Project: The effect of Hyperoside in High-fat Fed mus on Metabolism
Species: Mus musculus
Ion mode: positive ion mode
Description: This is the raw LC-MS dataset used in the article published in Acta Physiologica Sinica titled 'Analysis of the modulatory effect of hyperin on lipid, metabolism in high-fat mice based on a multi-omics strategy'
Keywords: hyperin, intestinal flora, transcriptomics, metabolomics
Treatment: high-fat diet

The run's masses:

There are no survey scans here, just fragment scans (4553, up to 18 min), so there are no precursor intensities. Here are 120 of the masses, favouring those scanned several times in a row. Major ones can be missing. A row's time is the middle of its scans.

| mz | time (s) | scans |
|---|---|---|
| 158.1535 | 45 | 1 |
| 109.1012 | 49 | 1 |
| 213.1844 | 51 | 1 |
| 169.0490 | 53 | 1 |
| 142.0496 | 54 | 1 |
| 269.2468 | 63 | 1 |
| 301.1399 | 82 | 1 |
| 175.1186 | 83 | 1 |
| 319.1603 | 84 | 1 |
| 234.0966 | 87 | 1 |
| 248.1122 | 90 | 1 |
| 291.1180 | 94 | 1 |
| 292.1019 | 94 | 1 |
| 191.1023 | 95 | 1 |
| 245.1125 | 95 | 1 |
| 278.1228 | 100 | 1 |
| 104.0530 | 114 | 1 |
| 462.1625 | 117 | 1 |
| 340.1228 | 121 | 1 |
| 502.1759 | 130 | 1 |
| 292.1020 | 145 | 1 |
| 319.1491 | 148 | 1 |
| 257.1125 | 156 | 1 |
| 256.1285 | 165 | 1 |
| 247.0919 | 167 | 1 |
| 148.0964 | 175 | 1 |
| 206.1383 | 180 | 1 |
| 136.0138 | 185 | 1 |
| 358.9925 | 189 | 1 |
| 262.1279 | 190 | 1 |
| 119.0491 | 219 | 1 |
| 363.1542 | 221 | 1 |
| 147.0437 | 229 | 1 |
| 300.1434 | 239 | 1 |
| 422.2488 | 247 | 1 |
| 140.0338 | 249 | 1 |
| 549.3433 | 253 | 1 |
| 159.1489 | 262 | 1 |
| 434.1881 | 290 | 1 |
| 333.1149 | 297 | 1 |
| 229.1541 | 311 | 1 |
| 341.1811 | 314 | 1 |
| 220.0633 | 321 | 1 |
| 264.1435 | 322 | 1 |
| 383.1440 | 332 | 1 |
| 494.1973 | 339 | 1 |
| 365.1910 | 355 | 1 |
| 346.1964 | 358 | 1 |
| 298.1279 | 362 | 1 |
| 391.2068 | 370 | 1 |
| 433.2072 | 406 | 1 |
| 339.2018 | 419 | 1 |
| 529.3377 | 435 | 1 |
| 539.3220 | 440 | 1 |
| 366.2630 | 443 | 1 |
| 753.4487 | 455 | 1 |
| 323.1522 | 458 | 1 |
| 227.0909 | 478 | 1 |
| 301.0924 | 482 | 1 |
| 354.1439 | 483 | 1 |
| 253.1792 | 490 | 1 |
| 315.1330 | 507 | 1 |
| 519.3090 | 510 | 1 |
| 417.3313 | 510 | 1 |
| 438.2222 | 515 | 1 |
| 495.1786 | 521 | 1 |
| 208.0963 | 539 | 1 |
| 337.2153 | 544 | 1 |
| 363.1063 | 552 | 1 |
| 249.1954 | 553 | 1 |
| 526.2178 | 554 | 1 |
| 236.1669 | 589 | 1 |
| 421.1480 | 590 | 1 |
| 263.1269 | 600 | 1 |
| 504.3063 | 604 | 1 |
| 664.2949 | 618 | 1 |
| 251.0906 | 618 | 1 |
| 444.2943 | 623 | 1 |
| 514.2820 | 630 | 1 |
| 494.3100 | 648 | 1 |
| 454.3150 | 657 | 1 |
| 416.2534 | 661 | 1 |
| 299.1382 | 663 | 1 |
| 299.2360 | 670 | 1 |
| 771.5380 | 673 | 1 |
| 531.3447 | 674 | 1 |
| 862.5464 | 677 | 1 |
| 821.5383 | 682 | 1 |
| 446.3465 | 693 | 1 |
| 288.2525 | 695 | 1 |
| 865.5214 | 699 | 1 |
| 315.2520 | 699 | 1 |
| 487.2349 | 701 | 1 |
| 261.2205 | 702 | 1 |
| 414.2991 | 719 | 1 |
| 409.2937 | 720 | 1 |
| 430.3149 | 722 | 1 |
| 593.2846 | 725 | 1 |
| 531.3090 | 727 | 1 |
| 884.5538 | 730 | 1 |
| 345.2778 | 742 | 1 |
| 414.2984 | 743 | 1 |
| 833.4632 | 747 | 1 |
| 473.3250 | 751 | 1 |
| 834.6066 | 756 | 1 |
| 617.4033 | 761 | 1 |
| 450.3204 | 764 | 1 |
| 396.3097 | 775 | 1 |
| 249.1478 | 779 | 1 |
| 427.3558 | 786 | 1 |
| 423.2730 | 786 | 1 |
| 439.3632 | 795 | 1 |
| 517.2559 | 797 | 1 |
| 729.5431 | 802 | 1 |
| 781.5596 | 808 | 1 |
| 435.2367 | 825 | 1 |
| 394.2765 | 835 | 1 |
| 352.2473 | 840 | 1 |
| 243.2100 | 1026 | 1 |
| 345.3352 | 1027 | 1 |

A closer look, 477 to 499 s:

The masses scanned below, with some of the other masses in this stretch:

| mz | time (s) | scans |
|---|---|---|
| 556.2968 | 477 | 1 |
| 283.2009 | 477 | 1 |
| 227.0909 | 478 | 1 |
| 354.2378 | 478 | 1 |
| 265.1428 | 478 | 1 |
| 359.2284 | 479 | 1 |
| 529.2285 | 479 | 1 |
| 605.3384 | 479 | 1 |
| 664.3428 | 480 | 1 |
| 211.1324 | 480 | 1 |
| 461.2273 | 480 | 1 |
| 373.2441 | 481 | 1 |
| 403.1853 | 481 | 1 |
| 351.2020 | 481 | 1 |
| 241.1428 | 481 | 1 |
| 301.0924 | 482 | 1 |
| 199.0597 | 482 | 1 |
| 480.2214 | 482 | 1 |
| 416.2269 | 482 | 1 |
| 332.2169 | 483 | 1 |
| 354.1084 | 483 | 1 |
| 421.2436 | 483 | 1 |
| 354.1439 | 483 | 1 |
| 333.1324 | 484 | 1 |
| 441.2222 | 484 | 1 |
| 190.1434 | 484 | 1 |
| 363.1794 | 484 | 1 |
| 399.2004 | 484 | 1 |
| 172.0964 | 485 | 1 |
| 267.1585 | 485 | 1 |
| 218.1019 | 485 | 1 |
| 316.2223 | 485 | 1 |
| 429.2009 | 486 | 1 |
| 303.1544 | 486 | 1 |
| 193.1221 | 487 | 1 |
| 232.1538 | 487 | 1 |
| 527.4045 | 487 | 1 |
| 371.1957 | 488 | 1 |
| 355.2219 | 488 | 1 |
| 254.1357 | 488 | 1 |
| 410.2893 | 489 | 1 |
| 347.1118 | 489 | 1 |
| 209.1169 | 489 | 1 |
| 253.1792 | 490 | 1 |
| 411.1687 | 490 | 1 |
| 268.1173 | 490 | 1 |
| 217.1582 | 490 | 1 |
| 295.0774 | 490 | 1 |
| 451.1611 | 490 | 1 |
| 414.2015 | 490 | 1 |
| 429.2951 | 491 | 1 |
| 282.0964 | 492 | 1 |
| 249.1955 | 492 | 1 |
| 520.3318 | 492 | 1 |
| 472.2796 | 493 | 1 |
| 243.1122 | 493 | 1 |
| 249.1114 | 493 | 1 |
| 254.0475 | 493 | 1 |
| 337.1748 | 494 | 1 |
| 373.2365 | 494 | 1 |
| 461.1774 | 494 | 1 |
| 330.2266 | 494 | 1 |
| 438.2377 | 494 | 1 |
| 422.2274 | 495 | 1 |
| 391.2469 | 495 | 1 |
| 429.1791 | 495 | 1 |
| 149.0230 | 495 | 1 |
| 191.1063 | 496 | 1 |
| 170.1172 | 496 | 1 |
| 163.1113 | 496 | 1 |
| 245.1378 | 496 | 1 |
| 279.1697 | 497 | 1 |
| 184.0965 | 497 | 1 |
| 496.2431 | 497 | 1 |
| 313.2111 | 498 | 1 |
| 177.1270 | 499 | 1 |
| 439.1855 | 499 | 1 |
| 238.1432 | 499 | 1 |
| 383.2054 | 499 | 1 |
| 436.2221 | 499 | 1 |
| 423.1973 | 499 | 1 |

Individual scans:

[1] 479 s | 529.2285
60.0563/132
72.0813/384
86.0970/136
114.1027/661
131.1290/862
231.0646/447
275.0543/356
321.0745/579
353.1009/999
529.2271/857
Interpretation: Ion formula probably C26H33N4O8+.
Annotated peaks:
- 529.2271 = precursor
- 353.1009 = C20H17O6+
- 275.0543 = C14H11O6+
- 231.0646 = C13H11O4+
- 131.1290 = C5H15N4+
- 114.1027 = C5H12N3+
- 86.0970 = C5H12N+
- 72.0813 = C4H10N+

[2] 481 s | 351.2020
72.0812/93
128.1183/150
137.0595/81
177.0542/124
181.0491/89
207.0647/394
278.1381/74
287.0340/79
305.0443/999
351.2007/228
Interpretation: Ion formula probably C17H27N4O4+. Some main peaks are unassigned, so the spectrum may be mixed.

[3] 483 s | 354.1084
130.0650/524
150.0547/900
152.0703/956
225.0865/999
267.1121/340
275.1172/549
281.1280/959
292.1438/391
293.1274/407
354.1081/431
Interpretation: Reads as metal adduct ion.

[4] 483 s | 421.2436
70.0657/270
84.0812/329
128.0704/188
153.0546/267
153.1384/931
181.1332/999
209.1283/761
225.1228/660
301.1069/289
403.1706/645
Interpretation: Ion formula probably C21H33N4O5+.
Annotated peaks:
- 225.1228 = C11H17N2O3+
- 209.1283 = C11H17N2O2+
- 181.1332 = C10H17N2O+
- 153.1384 = C9H17N2+
- 153.0546 = C8H9O3+
- 128.0704 = C6H10NO2+
- 84.0812 = C5H10N+
- 70.0657 = C4H8N+

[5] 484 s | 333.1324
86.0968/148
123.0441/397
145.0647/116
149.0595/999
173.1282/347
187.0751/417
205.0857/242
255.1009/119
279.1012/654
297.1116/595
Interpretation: Neutral losses: 2 H2O to 297.1116, 3 H2O to 279.1012, C6H10O4 to 187.0751. By mass alone: 173.1282 C8H17N2O2+, 123.0441 C7H7O2+, 86.0968 C5H12N+. Formula: undetermined. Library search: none.

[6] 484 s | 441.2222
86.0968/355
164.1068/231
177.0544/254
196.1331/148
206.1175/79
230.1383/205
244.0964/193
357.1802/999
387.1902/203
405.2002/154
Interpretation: By mass alone: 164.1068 C10H14NO+, 86.0968 C5H12N+. Ranked ion formulas (unconfirmed): C21H33N2O8+, score 0.40. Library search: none.

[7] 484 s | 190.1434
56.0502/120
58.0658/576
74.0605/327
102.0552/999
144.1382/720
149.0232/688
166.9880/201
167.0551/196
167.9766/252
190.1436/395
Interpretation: C9H20NO3+; most likely C9H19NO3 as [M+H]+. No structure assigned. Class: Carboxylic acids and derivatives.
Annotated peaks:
- 190.1436 = precursor
- 144.1382 = C8H18NO+ loss of CH2O2
- 102.0552 = C4H8NO2+ loss of C5H12O
- 74.0605 = C3H8NO+
- 58.0658 = C3H8N+
- 56.0502 = C3H6N+

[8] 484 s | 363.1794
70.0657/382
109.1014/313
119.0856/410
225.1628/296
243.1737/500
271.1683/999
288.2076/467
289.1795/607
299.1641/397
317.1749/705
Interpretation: Neutral losses: CH2O2 to 317.1749, CH2O2 + H2O to 299.1641, C2H2O3 to 289.1795. By mass alone: 119.0856 C9H11+, 109.1014 C8H13+. Formula: undetermined. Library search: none.

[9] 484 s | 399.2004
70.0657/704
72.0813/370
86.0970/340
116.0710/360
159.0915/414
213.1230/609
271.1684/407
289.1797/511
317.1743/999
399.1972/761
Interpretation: By mass alone: 159.0915 C10H11N2+, 116.0710 C5H10NO2+. Formula: undetermined. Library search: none.

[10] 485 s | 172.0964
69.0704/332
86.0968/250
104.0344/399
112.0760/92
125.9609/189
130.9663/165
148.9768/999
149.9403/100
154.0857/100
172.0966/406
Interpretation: Ion formula C8H14NO3+; adduct and structure open. Possibly formed in the source.

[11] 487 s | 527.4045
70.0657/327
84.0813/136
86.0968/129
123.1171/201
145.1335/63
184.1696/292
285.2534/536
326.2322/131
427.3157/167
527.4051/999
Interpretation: C29H55N2O6+; most likely C29H54N2O6 as [M+H]+. No structure assigned.
Annotated peaks:
- 527.4051 = precursor
- 427.3157 = C23H43N2O5+
- 326.2322 = C18H32NO4+
- 285.2534 = C16H33N2O2+
- 184.1696 = C11H22NO+
- 145.1335 = C7H17N2O+
- 123.1171 = C9H15+
- 86.0968 = C5H12N+
- 84.0813 = C5H10N+
- 70.0657 = C4H8N+

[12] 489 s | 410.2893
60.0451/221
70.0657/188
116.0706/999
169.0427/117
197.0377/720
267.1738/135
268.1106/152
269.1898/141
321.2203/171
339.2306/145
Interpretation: Ion formula C23H40NO5+; adduct and structure open.
Chance of each structure for C23H36O5 [M+NH4]+:
- 20,22-dihydrodigoxigenin, CC12CCC(O)CC1CCC1C2CC(O)C2(C)C(C3COC(=O)C3)CCC12O, p=0.07
- CC12CCC(=O)CC1CC(O)C1C2CC(O)C2(C)C(CCCC(=O)O)CCC12, p=0.03
- none of these, p=0.90
Annotated peaks:
- 339.2306 = C23H31O2+
- 321.2203 = C23H29O+
- 116.0706 = C5H10NO2+
- 70.0657 = C4H8N+
- 60.0451 = C2H6NO+

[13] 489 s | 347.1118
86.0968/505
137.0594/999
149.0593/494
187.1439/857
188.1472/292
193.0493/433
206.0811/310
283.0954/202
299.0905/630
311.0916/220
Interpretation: Neutral losses: 2 H2O to 311.0916, CH2O2 + H2O to 283.0954. By mass alone: 86.0968 C5H12N+. Formula: undetermined. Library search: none.

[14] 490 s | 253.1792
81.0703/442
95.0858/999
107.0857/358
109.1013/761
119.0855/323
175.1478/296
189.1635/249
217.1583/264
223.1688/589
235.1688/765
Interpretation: C15H25O3+; most likely C15H24O3 as [M+H]+. No structure assigned.
Annotated peaks:
- 235.1688 = C15H23O2+ loss of H2O
- 223.1688 = C14H23O2+ loss of CH2O
- 217.1583 = C15H21O+ loss of 2 H2O
- 189.1635 = C14H21+ loss of CH2O2 + H2O
- 175.1478 = C13H19+ loss of C2H6O3
- 119.0855 = C9H11+
- 109.1013 = C8H13+
- 107.0857 = C8H11+
- 95.0858 = C7H11+
- 81.0703 = C6H9+

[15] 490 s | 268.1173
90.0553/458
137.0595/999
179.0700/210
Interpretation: Ion formula C13H18NO5+; adduct and structure open. Class: Carboxylic acids and derivatives.
Annotated peaks:
- 179.0700 = C10H11O3+ loss of C3H7NO2
- 137.0595 = C8H9O2+
- 90.0553 = C3H8NO2+

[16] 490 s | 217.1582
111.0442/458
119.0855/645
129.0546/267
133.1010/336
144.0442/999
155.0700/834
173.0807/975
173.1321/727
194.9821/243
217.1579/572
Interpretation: Ion formula probably C15H21O+. Some main peaks are unassigned, so the spectrum may be mixed.

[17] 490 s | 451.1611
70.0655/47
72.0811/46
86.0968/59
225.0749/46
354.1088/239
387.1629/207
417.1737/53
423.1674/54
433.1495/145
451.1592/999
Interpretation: Ion formula probably C18H28N4NaO6S+.
Annotated peaks:
- 451.1592 = precursor
- 423.1674 = C17H28N4NaO5S+ loss of CO
- 417.1737 = C18H26N4NaO6+ loss of H2S
- 387.1629 = C17H24N4NaO5+ loss of CH4OS
- 354.1088 = C13H21N3NaO5S+ loss of C5H7NO
- 86.0968 = C5H12N+
- 72.0811 = C4H10N+
- 70.0655 = C4H8N+

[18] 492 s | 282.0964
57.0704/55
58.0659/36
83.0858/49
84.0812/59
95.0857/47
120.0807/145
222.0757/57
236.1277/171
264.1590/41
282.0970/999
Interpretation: Ion formula probably C13H16NO6+. This spectrum alone may not be enough to confirm it.
Annotated peaks:
- 282.0970 = precursor
- 222.0757 = C11H12NO4+ loss of C2H4O2
- 120.0807 = C8H10N+
- 95.0857 = C7H11+
- 84.0812 = C5H10N+
- 83.0858 = C6H11+
- 58.0659 = C3H8N+
- 57.0704 = C4H9+

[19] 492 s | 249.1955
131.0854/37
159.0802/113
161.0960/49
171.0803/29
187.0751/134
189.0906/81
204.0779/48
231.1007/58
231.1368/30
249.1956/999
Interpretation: By mass alone: 131.0854 C10H11+. Formula: undetermined. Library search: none.

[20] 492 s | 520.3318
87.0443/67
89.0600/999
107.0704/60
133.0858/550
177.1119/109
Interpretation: Level 2: undecaethylene glycol | C22H46O12 | [M+NH4]+ | OCCOCCOCCOCCOCCOCCOCCOCCOCCOCCOCCO. Compound class: Organooxygen compounds.
Annotated peaks:
- 177.1119 = C8H17O4+ (piece *CCOCCOCCOCCO)
- 133.0858 = C6H13O3+ (piece *CCOCCOCCO)
- 89.0600 = C4H9O2+ (piece *CCOCCO)
- 87.0443 = C4H7O2+

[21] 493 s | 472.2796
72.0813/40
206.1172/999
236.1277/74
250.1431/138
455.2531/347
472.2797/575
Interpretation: C26H38N3O5+; most likely C26H37N3O5 as [M+H]+. No structure assigned. Class: Phenols.
Chance of each structure for C26H37N3O5 [M+H]+:
- COc1cc(CCC(=O)NCCCCNCCCNC(=O)CCc2ccc(O)cc2)ccc1O (in silico), p=0.18
- none of these, p=0.82
Annotated peaks:
- 472.2797 = precursor
- 455.2531 = C26H35N2O5+ loss of NH3
- 250.1431 = C14H20NO3+
- 236.1277 = C13H18NO3+
- 206.1172 = C12H16NO2+
- 72.0813 = C4H10N+

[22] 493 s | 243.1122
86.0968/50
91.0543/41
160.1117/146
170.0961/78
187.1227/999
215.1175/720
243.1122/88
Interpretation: Ion formula C14H15N2O2+; adduct and structure open.
Annotated peaks:
- 243.1122 = precursor
- 215.1175 = C13H15N2O+ loss of CO
- 187.1227 = C12H15N2+ loss of C2O2
- 170.0961 = C12H12N+ loss of C2H3NO2
- 160.1117 = C11H14N+ loss of C3HNO2
- 91.0543 = C7H7+

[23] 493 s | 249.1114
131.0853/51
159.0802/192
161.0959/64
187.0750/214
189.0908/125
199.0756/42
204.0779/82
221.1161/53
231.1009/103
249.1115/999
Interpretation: Ion formula C14H17O4+; adduct and structure open.
Annotated peaks:
- 249.1115 = precursor
- 231.1009 = C14H15O3+ loss of H2O
- 204.0779 = C12H12O3+•
- 199.0756 = C13H11O2+
- 189.0908 = C12H13O2+ loss of C2H4O2
- 187.0750 = C12H11O2+ loss of C2H6O2
- 161.0959 = C11H13O+ loss of C3H4O3
- 159.0802 = C11H11O+ loss of C3H6O3
- 131.0853 = C10H11+

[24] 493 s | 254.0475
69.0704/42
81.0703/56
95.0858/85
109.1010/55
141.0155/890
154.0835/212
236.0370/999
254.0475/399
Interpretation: Neutral losses: H2O to 236.0370. By mass alone: 95.0858 C7H11+, 81.0703 C6H9+. Formula: undetermined. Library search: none.

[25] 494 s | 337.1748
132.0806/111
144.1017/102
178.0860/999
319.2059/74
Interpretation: Level 3: related to the [M+H]+ ion of H-Tyr-Leu-OH, CC(C)CC(NC(=O)C(N)Cc1ccc(O)cc1)C(=O)O, with +C2H2O (+42.0106 Da). Ion C17H25N2O5+, neutral C17H24N2O5. The formula is firmer than the structure.
Annotated peaks:
- 178.0860 = C10H12NO2+

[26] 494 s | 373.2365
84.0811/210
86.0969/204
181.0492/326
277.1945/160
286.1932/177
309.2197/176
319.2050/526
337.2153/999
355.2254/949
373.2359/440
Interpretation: The ion is best explained as C23H33O4+.
Annotated peaks:
- 373.2359 = precursor
- 355.2254 = C23H31O3+ loss of H2O
- 337.2153 = C23H29O2+ loss of 2 H2O
- 319.2050 = C23H27O+ loss of 3 H2O
- 286.1932 = C19H26O2+•
- 277.1945 = C21H25+
- 181.0492 = C9H9O4+

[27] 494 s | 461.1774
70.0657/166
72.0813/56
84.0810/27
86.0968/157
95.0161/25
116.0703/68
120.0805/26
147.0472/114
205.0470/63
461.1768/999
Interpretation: By mass alone: 120.0805 C8H10N+, 116.0703 C5H10NO2+, 86.0968 C5H12N+, 84.0810 C5H10N+. Formula: undetermined. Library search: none.

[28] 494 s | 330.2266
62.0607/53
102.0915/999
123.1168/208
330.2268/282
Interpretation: C17H32NO5+; most likely C17H31NO5 as [M+H]+. No structure assigned. Class: Fatty Acyls.
Chance of each structure for C17H31NO5 [M+H]+:
- CCOC(=O)CCC(=O)OC1CC(C)(C)N(CCO)C(C)(C)C1 (in silico), p=0.20
- CCOC(=O)CCC(=O)OC(C)N1C(C)(C)CC(O)CC1(C)C, p=0.03
- none of these, p=0.77
Annotated peaks:
- 330.2268 = precursor
- 123.1168 = C9H15+
- 102.0915 = C5H12NO+
- 62.0607 = C2H8NO+

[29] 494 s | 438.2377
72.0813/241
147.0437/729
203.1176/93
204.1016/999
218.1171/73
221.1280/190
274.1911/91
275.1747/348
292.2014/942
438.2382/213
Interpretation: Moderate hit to Dicoumaroyl Spermidine, O=C(C=Cc1ccc(O)cc1)NCCCCNCCCNC(=O)C=Cc1ccc(O)cc1; C25H31N3O4 as [M+H]+. The formula is firmer than the structure. Compound class: Benzenoids > Benzene and substituted derivatives.
Annotated peaks:
- 438.2382 = precursor
- 292.2014 = C16H26N3O2+
- 275.1747 = C16H23N2O2+
- 274.1911 = C16H24N3O+
- 221.1280 = C12H17N2O2+
- 204.1016 = C12H14NO2+
- 203.1176 = C12H15N2O+
- 147.0437 = C9H7O2+
- 72.0813 = C4H10N+

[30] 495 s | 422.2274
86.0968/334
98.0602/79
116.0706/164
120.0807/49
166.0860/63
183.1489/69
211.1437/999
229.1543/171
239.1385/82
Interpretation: C21H32N3O6+; most likely C21H31N3O6 as [M+H]+. No structure assigned.
Annotated peaks:
- 239.1385 = C12H19N2O3+
- 229.1543 = C11H21N2O3+
- 211.1437 = C11H19N2O2+
- 183.1489 = C10H19N2O+
- 166.0860 = C9H12NO2+
- 120.0807 = C8H10N+
- 116.0706 = C5H10NO2+
- 98.0602 = C5H8NO+
- 86.0968 = C5H12N+

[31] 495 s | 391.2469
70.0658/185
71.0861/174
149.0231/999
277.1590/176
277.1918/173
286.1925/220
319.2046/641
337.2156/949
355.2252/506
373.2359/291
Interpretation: Level 4: C23H35O5+.
Annotated peaks:
- 373.2359 = C23H33O4+ loss of H2O
- 337.2156 = C23H29O2+ loss of 3 H2O
- 319.2046 = C23H27O+
- 286.1925 = C19H26O2+•
- 277.1590 = C20H21O+
- 149.0231 = C8H5O3+
- 71.0861 = C5H11+

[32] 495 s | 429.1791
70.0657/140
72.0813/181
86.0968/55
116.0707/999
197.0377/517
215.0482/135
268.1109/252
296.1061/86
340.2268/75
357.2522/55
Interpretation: Ion formula probably C18H29N4O6S+.
Annotated peaks:
- 296.1061 = C13H18N3O3S+
- 268.1109 = C12H18N3O2S+
- 116.0707 = C5H10NO2+
- 86.0968 = C5H12N+
- 72.0813 = C4H10N+
- 70.0657 = C4H8N+

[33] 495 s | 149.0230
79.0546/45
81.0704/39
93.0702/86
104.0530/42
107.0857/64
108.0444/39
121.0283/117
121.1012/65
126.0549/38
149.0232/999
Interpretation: Ion formula C8H5O3+; adduct and structure open. Possibly formed in the source.

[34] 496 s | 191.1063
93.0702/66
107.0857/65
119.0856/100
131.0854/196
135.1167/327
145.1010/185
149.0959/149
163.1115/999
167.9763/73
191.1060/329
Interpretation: Ion formula C12H15O2+; adduct and structure open.
Annotated peaks:
- 191.1060 = precursor
- 163.1115 = C11H15O+ loss of CO
- 149.0959 = C10H13O+ loss of C2H2O
- 145.1010 = C11H13+ loss of CH2O2
- 135.1167 = C10H15+ loss of C2O2
- 131.0854 = C10H11+ loss of C2H4O2
- 119.0856 = C9H11+ loss of C3H4O2
- 107.0857 = C8H11+ loss of C4H4O2
- 93.0702 = C7H9+ loss of C5H6O2

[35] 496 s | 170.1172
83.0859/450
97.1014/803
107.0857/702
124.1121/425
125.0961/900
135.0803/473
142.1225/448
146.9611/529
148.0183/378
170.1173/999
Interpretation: Ion formula C9H16NO2+; adduct and structure open.
Annotated peaks:
- 170.1173 = precursor
- 142.1225 = C8H16NO+ loss of CO
- 135.0803 = C9H11O+ loss of H2O + NH3
- 125.0961 = C8H13O+ loss of CH3NO
- 124.1121 = C8H14N+ loss of CH2O2
- 107.0857 = C8H11+ loss of CH5NO2
- 97.1014 = C7H13+ loss of C2H3NO2
- 83.0859 = C6H11+ loss of C3H5NO2

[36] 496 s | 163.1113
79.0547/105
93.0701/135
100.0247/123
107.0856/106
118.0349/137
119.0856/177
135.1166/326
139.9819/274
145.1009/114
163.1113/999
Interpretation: Ion formula C11H15O+; adduct and structure open.
Annotated peaks:
- 163.1113 = precursor
- 145.1009 = C11H13+ loss of H2O
- 135.1166 = C10H15+ loss of CO
- 119.0856 = C9H11+ loss of C2H4O
- 107.0856 = C8H11+ loss of C3H4O
- 93.0701 = C7H9+ loss of C4H6O
- 79.0547 = C6H7+ loss of C5H8O

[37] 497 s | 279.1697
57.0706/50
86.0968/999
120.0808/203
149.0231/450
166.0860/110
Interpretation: C15H23N2O3+; most likely C15H22N2O3 as [M+H]+. No structure assigned. Class: Carboxylic acids and derivatives.
Chance of each structure for C15H22N2O3 [M+H]+:
- H-Ile-Phe, CCC(C)C(N)C(=O)NC(Cc1ccccc1)C(=O)O, p=0.17
- H-Leu-Phe-OH, CC(C)CC(N)C(=O)NC(Cc1ccccc1)C(=O)O, p=0.06
- none of these, p=0.77
Annotated peaks:
- 166.0860 = C9H12NO2+
- 149.0231 = C8H5O3+
- 120.0808 = C8H10N+
- 86.0968 = C5H12N+
- 57.0706 = C4H9+

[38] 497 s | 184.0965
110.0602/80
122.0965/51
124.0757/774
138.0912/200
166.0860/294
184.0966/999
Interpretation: C9H14NO3+; most likely C9H13NO3 as [M+H]+. No structure assigned.
Chance of each structure for C9H13NO3 [M+H]+:
- CC1(C)OC(=O)C2C(=O)NCCC21, p=0.07
- O=C(O)CC12CCCN1C(=O)CC2 (in silico), p=0.04
- none of these, p=0.89
Annotated peaks:
- 184.0966 = precursor
- 166.0860 = C9H12NO2+ loss of H2O
- 138.0912 = C8H12NO+ loss of CH2O2
- 124.0757 = C7H10NO+ loss of C2H4O2
- 122.0965 = C8H12N+ loss of CH2O3
- 110.0602 = C6H8NO+ loss of C3H6O2

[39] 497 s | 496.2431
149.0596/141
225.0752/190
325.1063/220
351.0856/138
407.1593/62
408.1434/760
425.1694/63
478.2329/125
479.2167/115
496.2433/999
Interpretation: C27H34N3O6+; most likely C27H33N3O6 as [M+H]+. No structure assigned.
Chance of each structure for C27H33N3O6 [M+H]+:
- COc1ccc2cc1Oc1cc(cc(OC)c1O)C=CC(=O)NCCCCNCCCNC(=O)C=C2, p=0.07
- COc1cc2ccc1Oc1cc(cc(OC)c1O)C=CC(=O)NCCCCNCCCNC(=O)C=C2 (in silico), p=0.05
- COc1c2ccc(c1OC)Oc1cc(ccc1O)C=CC(=O)NCCCNCCCCNC(=O)C=C2, p=0.04
- none of these, p=0.84
Annotated peaks:
- 496.2433 = precursor
- 479.2167 = C27H31N2O6+ loss of NH3
- 478.2329 = C27H32N3O5+ loss of H2O
- 425.1694 = C23H25N2O6+ loss of C4H9N
- 408.1434 = C23H22NO6+ loss of C4H12N2
- 407.1593 = C23H23N2O5+ loss of C4H11NO
- 351.0856 = C20H15O6+
- 325.1063 = C19H17O5+
- 225.0752 = C11H13O5+
- 149.0596 = C9H9O2+

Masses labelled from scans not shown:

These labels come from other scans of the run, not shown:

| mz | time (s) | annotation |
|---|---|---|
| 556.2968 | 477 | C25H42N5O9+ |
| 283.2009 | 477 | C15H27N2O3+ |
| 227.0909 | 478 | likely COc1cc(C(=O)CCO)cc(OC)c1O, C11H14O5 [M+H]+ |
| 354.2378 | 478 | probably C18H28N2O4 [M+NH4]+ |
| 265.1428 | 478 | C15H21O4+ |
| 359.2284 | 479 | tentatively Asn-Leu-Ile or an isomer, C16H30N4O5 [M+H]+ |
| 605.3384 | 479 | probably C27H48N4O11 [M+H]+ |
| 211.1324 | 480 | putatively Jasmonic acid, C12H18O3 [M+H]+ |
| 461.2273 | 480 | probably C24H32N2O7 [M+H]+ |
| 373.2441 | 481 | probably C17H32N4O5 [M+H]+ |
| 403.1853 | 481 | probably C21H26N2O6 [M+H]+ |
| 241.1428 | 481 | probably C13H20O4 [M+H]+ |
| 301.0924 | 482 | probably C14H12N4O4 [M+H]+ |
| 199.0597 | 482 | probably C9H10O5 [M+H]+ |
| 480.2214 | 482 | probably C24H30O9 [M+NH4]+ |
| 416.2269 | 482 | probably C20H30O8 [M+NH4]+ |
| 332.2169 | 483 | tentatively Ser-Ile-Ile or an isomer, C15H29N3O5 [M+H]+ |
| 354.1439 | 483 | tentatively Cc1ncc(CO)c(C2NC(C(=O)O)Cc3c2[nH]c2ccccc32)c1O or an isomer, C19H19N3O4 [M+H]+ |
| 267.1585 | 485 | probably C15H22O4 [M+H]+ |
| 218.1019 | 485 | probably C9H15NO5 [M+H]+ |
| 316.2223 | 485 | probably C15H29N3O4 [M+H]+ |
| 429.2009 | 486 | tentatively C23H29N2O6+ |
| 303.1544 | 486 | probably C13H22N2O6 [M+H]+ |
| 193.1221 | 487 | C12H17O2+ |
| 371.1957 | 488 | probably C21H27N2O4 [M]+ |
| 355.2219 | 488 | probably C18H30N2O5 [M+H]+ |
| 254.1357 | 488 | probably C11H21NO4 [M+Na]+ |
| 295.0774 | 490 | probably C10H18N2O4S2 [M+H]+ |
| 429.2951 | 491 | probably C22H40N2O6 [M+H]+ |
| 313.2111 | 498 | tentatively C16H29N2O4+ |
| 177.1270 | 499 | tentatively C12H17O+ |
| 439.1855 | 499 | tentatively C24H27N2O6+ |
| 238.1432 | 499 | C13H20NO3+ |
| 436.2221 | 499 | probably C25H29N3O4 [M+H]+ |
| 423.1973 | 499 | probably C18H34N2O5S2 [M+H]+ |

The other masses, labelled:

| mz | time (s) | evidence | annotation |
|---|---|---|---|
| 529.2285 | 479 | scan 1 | tentatively C26H33N4O8+ |
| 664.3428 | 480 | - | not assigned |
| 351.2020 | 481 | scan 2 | tentatively C17H27N4O4+ (the spectrum may be mixed) |
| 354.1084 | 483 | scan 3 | probably a metal adduct ion |
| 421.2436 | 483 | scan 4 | tentatively C21H33N4O5+ |
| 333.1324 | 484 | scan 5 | not assigned |
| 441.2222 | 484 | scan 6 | not assigned |
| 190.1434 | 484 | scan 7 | probably C9H19NO3 [M+H]+ |
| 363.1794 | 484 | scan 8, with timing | probably [M+H-2H2O]+ of the molecule that gives 416.2269 (C20H30O8) |
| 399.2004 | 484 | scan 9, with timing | probably [M+H]+ of the molecule that gives 416.2269 (C20H30O8) |
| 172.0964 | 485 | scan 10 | probably C8H14NO3+ |
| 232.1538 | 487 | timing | probably [M+H]+ of the molecule that gives 254.1357 (C11H21NO4) |
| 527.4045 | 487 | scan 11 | probably C29H54N2O6 [M+H]+ |
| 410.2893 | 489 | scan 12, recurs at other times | C23H40NO5+ (perhaps background, or a peak's tail) |
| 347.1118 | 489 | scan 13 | not assigned |
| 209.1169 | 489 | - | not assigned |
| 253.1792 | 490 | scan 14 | probably C15H24O3 [M+H]+ |
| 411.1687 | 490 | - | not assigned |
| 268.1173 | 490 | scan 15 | C13H18NO5+ |
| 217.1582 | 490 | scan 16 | tentatively C15H21O+ (the spectrum may be mixed) |
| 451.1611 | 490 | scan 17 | tentatively C18H28N4NaO6S+ |
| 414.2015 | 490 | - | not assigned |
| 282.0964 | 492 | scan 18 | tentatively C13H16NO6+ |
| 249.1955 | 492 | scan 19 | not assigned |
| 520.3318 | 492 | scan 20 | putatively undecaethylene glycol, C22H46O12 [M+NH4]+, usually a lab contaminant |
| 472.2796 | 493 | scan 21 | probably C26H37N3O5 [M+H]+ |
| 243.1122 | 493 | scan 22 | C14H15N2O2+ |
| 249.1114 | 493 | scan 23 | C14H17O4+ |
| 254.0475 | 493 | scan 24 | not assigned |
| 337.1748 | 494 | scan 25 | probably C17H24N2O5 [M+H]+ |
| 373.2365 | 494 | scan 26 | C23H33O4+ |
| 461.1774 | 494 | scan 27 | not assigned |
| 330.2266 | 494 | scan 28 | probably C17H31NO5 [M+H]+ |
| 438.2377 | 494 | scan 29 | tentatively Dicoumaroyl Spermidine or an isomer, C25H31N3O4 [M+H]+ |
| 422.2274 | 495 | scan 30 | probably C21H31N3O6 [M+H]+ |
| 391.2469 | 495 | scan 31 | C23H35O5+ |
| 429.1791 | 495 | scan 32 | tentatively C18H29N4O6S+ |
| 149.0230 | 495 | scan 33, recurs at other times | probably C8H5O3+ (perhaps background, or a peak's tail) |
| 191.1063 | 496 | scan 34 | C12H15O2+ |
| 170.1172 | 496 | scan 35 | C9H16NO2+ |
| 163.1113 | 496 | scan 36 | C11H15O+ |
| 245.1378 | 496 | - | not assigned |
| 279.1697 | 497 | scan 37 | probably C15H22N2O3 [M+H]+ |
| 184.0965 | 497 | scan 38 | probably C9H13NO3 [M+H]+ |
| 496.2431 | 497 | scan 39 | probably C27H33N3O6 [M+H]+ |
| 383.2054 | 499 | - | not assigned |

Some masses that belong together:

- At 482 s, 3 masses probably come from one molecule, C20H30O8: 416.2269 [M+NH4]+, 399.2004 [M+H]+ and 363.1794 [M+H-2H2O]+.
- At 488 s, 2 masses probably come from one molecule, C11H21NO4: 254.1357 [M+Na]+ and 232.1538 [M+H]+.